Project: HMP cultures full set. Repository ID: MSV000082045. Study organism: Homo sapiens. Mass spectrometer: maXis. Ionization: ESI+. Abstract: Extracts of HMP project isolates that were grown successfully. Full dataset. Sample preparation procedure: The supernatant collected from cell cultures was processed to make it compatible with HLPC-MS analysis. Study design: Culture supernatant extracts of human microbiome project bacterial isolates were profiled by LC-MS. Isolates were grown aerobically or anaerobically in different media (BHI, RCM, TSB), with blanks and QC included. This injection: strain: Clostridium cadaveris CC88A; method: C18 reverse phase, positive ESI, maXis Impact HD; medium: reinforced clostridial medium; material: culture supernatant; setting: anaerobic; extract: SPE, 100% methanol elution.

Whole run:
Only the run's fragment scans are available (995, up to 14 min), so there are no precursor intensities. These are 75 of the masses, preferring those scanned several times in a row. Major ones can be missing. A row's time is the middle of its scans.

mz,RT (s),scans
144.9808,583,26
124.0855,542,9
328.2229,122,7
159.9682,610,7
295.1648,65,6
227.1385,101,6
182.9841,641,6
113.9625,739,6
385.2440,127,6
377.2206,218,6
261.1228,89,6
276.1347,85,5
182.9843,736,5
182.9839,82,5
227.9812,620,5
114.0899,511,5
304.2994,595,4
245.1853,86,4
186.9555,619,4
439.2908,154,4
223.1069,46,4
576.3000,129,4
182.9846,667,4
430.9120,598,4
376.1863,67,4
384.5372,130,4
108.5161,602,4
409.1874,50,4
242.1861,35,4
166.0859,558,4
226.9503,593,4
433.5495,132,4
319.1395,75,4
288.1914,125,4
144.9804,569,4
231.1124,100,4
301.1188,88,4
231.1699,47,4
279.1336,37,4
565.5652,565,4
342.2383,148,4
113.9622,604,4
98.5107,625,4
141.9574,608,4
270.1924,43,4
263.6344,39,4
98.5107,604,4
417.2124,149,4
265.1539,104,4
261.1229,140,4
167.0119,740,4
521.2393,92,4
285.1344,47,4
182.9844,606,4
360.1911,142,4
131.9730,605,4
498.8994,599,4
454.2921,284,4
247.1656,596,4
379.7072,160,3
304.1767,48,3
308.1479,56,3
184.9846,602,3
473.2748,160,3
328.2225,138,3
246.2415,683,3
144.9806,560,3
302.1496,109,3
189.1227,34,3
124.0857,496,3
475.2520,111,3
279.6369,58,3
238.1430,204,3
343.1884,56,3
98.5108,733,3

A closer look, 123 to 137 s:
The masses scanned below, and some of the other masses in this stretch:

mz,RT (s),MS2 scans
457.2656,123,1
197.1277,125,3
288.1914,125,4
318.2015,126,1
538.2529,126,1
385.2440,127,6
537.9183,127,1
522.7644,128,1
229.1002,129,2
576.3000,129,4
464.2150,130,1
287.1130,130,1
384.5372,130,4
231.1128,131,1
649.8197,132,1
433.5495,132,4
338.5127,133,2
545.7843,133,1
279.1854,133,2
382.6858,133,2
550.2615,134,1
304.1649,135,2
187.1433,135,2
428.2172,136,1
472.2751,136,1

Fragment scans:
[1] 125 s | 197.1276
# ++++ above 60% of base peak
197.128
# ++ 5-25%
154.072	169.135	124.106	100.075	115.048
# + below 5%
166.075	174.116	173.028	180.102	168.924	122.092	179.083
Best ion formula, uncertain: C10H17N2O2+. Possibly formed in the source.

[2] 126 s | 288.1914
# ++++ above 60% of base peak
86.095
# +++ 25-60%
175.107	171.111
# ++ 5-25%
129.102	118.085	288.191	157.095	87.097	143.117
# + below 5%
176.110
[M+H]+ of C13H25N3O4; a weak lead is Ile-Gly-Val, CCC(C)C(N)C(=O)NCC(=O)NC(C(=O)O)C(C)C or something close to it. (p = 0.56). Class: Polypeptides.
Fragment ions:
  86.095 C5H12N+
  118.085 C5H12NO2+
  129.102 C6H13N2O+
  143.117 C7H15N2O+
  171.111 C8H15N2O2+
  175.107 C7H15N2O3+
  288.191 C13H26N3O4+ precursor

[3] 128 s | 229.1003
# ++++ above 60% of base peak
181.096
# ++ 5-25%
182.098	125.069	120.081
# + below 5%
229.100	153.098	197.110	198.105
[M+H]+ of C10H16N2O2S; a weak lead is cyclo(methionylpropyl), CSCCC1NC(=O)C2CCCN2C1=O or something close to it. (p = 0.58). Class: Carboxylic acids and derivatives. This scan alone may not settle the call.
Fragment ions:
  120.081 C8H10N+
  125.069 C6H9N2O+
  181.096 C9H13N2O2+ (CH4S lost)
  229.100 C10H17N2O2S+ precursor

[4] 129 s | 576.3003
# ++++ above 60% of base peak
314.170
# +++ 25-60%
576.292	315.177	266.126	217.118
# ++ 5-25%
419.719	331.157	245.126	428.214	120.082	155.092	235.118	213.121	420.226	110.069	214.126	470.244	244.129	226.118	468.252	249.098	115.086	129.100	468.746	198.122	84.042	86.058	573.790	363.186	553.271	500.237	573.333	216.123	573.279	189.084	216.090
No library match. No confident formula. Fragments with one fitting formula: 120.082 C8H10N+, 115.086 C5H11N2O+. Often a marker: 120.082 (phenylalanine immonium); isomers are possible.

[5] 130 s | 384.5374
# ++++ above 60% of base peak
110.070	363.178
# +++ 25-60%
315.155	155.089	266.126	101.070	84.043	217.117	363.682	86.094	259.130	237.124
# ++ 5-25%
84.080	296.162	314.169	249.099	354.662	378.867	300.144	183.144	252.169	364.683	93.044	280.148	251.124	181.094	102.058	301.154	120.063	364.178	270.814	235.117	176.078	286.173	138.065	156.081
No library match. No confident formula. Fragments with one fitting formula: 156.081 C11H10N+, 101.070 C4H9N2O+, 93.044 C5H5N2+, 84.080 C5H10N+. Often a marker: 84.080 (lysine or pipecolate immonium); isomers are possible.

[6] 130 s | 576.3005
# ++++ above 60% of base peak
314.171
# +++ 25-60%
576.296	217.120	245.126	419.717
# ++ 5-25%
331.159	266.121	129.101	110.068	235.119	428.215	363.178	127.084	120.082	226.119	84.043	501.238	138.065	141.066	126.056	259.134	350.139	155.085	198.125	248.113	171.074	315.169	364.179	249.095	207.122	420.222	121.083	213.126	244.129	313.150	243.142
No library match. No confident formula. Fragments with one fitting formula: 155.085 C12H11+.

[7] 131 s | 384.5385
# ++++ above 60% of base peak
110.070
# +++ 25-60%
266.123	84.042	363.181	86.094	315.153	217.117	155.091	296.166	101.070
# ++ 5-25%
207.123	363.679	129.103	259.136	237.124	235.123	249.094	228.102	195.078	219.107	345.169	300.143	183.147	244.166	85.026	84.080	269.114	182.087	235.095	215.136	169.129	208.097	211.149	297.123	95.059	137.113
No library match. No confident formula. Fragments with one fitting formula: 101.070 C4H9N2O+, 84.080 C5H10N+.

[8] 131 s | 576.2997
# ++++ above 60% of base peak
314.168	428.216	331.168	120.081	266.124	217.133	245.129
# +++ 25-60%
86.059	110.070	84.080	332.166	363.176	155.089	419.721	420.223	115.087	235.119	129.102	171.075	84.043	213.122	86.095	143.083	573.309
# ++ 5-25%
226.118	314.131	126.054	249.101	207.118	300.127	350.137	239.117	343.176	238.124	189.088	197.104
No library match. No confident formula. Fragments with one fitting formula: 120.081 C8H10N+, 115.087 C5H11N2O+, 86.095 C5H12N+, 86.059 C4H8NO+, 84.080 C5H10N+. Often a marker: 120.081 (phenylalanine immonium), 86.095 (leucine or isoleucine immonium), 84.080 (lysine or pipecolate immonium); isomers are possible.

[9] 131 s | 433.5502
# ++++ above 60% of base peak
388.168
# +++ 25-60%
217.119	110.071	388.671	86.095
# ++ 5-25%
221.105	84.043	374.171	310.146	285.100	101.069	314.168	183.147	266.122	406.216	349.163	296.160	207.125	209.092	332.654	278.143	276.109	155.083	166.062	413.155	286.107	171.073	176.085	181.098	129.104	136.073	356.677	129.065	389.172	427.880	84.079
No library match. No confident formula. Fragments with one fitting formula: 86.095 C5H12N+, 84.079 C5H10N+. Often a marker: 86.095 (leucine or isoleucine immonium); isomers are possible.

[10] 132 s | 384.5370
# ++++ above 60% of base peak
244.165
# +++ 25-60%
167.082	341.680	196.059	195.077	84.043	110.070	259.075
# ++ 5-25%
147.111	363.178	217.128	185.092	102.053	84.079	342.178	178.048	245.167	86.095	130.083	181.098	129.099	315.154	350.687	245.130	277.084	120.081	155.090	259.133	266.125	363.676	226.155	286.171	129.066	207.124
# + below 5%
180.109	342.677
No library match. No confident formula. Fragments with one fitting formula: 147.111 C6H15N2O2+, 120.081 C8H10N+, 86.095 C5H12N+.

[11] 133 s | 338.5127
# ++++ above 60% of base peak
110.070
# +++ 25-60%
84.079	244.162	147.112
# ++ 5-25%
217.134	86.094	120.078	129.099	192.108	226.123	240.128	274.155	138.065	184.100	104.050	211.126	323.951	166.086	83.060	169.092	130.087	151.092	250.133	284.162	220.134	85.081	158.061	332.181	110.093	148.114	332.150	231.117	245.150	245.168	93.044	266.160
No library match. No confident formula. Fragments with one fitting formula: 130.087 C6H12NO2+, 104.050 C7H6N+, 93.044 C5H5N2+, 84.079 C5H10N+, 83.060 C4H7N2+. Often a marker: 84.079 (lysine or pipecolate immonium); isomers are possible.

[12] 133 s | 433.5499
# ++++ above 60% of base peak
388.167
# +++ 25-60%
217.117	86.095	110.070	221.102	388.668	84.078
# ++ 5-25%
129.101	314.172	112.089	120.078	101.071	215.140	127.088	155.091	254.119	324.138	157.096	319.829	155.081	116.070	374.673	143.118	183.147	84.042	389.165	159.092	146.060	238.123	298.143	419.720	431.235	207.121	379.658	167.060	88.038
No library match. No confident formula. Fragments with one fitting formula: 116.070 C5H10NO2+, 101.071 C4H9N2O+, 88.038 C3H6NO2+, 86.095 C5H12N+. Often a marker: 86.095 (leucine or isoleucine immonium); isomers are possible.

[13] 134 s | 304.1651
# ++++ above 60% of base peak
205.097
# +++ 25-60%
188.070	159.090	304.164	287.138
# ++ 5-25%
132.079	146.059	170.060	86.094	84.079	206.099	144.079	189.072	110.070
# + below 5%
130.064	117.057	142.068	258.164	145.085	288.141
[M+H]+ of C16H21N3O3; a weak lead is tryptophylvaline, CC(C)C(NC(=O)C(N)Cc1c[nH]c2ccccc12)C(=O)O or something close to it. (p = 0.54). Class: Carboxylic acids and derivatives.
Fragment ions:
  110.070 C5H8N3+
  130.064 C9H8N+
  132.079 C9H10N+
  146.059 C9H8NO+
  159.090 C10H11N2+
  170.060 C11H8NO+
  188.070 C11H10NO2+
  205.097 C11H13N2O2+ (C5H9NO lost)
  287.138 C16H19N2O3+ (NH3 lost)
  304.164 C16H22N3O3+ precursor

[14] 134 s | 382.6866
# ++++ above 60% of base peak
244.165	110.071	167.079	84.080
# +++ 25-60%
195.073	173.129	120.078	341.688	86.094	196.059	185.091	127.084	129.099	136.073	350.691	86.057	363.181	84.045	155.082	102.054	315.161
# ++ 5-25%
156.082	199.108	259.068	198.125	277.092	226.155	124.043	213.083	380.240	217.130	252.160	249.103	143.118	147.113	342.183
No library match. No confident formula. Fragments with one fitting formula: 102.054 C4H8NO2+, 84.080 C5H10N+, 84.045 C4H6NO+. Often a marker: 84.080 (lysine or pipecolate immonium), 84.045 (glutamate or glutamine fragment); isomers are possible.

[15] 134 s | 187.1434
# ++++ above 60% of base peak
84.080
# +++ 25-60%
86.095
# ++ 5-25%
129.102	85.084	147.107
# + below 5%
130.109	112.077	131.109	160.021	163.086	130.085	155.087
Ion C9H19N2O2+, likely [M+H]+ of C9H18N2O2; structure open. This scan alone may not settle the call. (p = 0.71).
Fragment ions:
  84.080 C5H10N+
  129.102 C6H13N2O+ (C3H6O lost)

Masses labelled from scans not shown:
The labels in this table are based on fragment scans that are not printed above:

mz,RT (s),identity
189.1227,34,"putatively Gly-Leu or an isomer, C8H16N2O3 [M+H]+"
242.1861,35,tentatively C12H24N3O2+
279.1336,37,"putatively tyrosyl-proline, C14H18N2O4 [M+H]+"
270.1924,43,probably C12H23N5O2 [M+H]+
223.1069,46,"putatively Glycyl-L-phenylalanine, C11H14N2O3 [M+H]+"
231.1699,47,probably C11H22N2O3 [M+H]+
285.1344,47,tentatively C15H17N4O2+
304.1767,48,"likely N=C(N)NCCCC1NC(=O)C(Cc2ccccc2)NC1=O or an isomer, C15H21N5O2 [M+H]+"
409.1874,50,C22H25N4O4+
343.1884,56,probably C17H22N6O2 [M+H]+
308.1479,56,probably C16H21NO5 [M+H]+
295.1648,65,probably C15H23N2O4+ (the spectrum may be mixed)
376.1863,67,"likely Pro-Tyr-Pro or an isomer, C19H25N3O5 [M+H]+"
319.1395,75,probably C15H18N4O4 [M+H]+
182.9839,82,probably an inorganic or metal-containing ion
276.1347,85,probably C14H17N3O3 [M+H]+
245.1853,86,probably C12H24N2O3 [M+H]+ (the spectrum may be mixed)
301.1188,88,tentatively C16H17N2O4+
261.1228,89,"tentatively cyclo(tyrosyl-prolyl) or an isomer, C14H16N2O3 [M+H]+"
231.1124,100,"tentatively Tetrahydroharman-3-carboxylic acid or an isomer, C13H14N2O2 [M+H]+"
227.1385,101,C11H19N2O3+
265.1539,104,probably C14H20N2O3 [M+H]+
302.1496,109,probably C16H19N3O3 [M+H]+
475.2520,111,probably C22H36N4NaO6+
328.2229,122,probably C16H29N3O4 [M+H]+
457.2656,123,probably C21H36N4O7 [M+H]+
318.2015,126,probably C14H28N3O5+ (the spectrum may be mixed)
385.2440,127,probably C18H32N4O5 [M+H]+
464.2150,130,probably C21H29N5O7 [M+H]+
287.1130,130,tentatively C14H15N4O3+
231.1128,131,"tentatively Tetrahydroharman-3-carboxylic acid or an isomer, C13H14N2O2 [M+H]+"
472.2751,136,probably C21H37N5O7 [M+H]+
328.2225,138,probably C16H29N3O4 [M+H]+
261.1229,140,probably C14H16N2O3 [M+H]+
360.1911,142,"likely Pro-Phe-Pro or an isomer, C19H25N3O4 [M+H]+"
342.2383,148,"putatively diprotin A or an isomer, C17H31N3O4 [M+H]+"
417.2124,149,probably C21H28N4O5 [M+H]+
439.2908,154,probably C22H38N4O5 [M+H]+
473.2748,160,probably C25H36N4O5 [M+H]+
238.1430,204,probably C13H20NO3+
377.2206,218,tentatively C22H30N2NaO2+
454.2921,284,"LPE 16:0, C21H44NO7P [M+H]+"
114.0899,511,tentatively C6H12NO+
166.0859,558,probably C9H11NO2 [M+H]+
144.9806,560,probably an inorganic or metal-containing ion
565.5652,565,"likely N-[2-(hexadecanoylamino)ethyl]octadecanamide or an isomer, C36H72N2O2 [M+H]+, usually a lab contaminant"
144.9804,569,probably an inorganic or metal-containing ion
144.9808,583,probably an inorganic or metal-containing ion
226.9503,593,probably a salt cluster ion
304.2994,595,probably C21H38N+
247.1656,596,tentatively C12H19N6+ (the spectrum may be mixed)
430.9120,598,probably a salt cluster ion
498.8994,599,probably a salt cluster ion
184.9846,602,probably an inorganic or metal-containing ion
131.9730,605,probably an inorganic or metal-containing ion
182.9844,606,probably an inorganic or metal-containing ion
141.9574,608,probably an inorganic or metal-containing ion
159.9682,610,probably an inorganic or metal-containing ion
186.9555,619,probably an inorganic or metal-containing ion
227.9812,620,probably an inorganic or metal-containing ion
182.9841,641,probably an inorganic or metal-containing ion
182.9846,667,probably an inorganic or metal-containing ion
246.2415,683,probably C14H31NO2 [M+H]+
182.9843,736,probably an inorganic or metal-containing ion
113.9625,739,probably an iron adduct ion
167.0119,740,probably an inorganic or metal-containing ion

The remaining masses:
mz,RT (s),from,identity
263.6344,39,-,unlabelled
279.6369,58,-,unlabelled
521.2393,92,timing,probably [2M+H]+ of the molecule that gives 261.1228 (tentatively cyclo(tyrosyl-prolyl) or an isomer)
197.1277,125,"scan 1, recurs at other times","tentatively C10H17N2O2+ (perhaps background, or a peak's tail)"
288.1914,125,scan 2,"tentatively Ile-Gly-Val or an isomer, C13H25N3O4 [M+H]+"
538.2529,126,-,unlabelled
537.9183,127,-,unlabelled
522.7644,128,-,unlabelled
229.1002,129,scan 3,"tentatively cyclo(methionylpropyl) or an isomer, C10H16N2O2S [M+H]+"
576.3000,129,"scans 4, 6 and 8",unlabelled
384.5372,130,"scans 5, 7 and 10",unlabelled
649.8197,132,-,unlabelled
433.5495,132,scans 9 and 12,unlabelled
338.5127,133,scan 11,unlabelled
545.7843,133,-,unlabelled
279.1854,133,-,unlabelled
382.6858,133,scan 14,unlabelled
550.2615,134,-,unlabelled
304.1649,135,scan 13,"tentatively tryptophylvaline or an isomer, C16H21N3O3 [M+H]+"
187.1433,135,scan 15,probably C9H18N2O2 [M+H]+
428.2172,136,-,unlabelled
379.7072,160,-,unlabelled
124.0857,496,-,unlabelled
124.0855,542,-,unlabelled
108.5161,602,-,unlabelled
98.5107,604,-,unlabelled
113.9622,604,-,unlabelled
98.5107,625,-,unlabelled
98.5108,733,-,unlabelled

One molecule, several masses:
- At 89 s, 2 masses probably come from one molecule, tentatively cyclo(tyrosyl-prolyl) or an isomer (C14H16N2O3): 261.1228 [M+H]+ and 521.2393 [2M+H]+.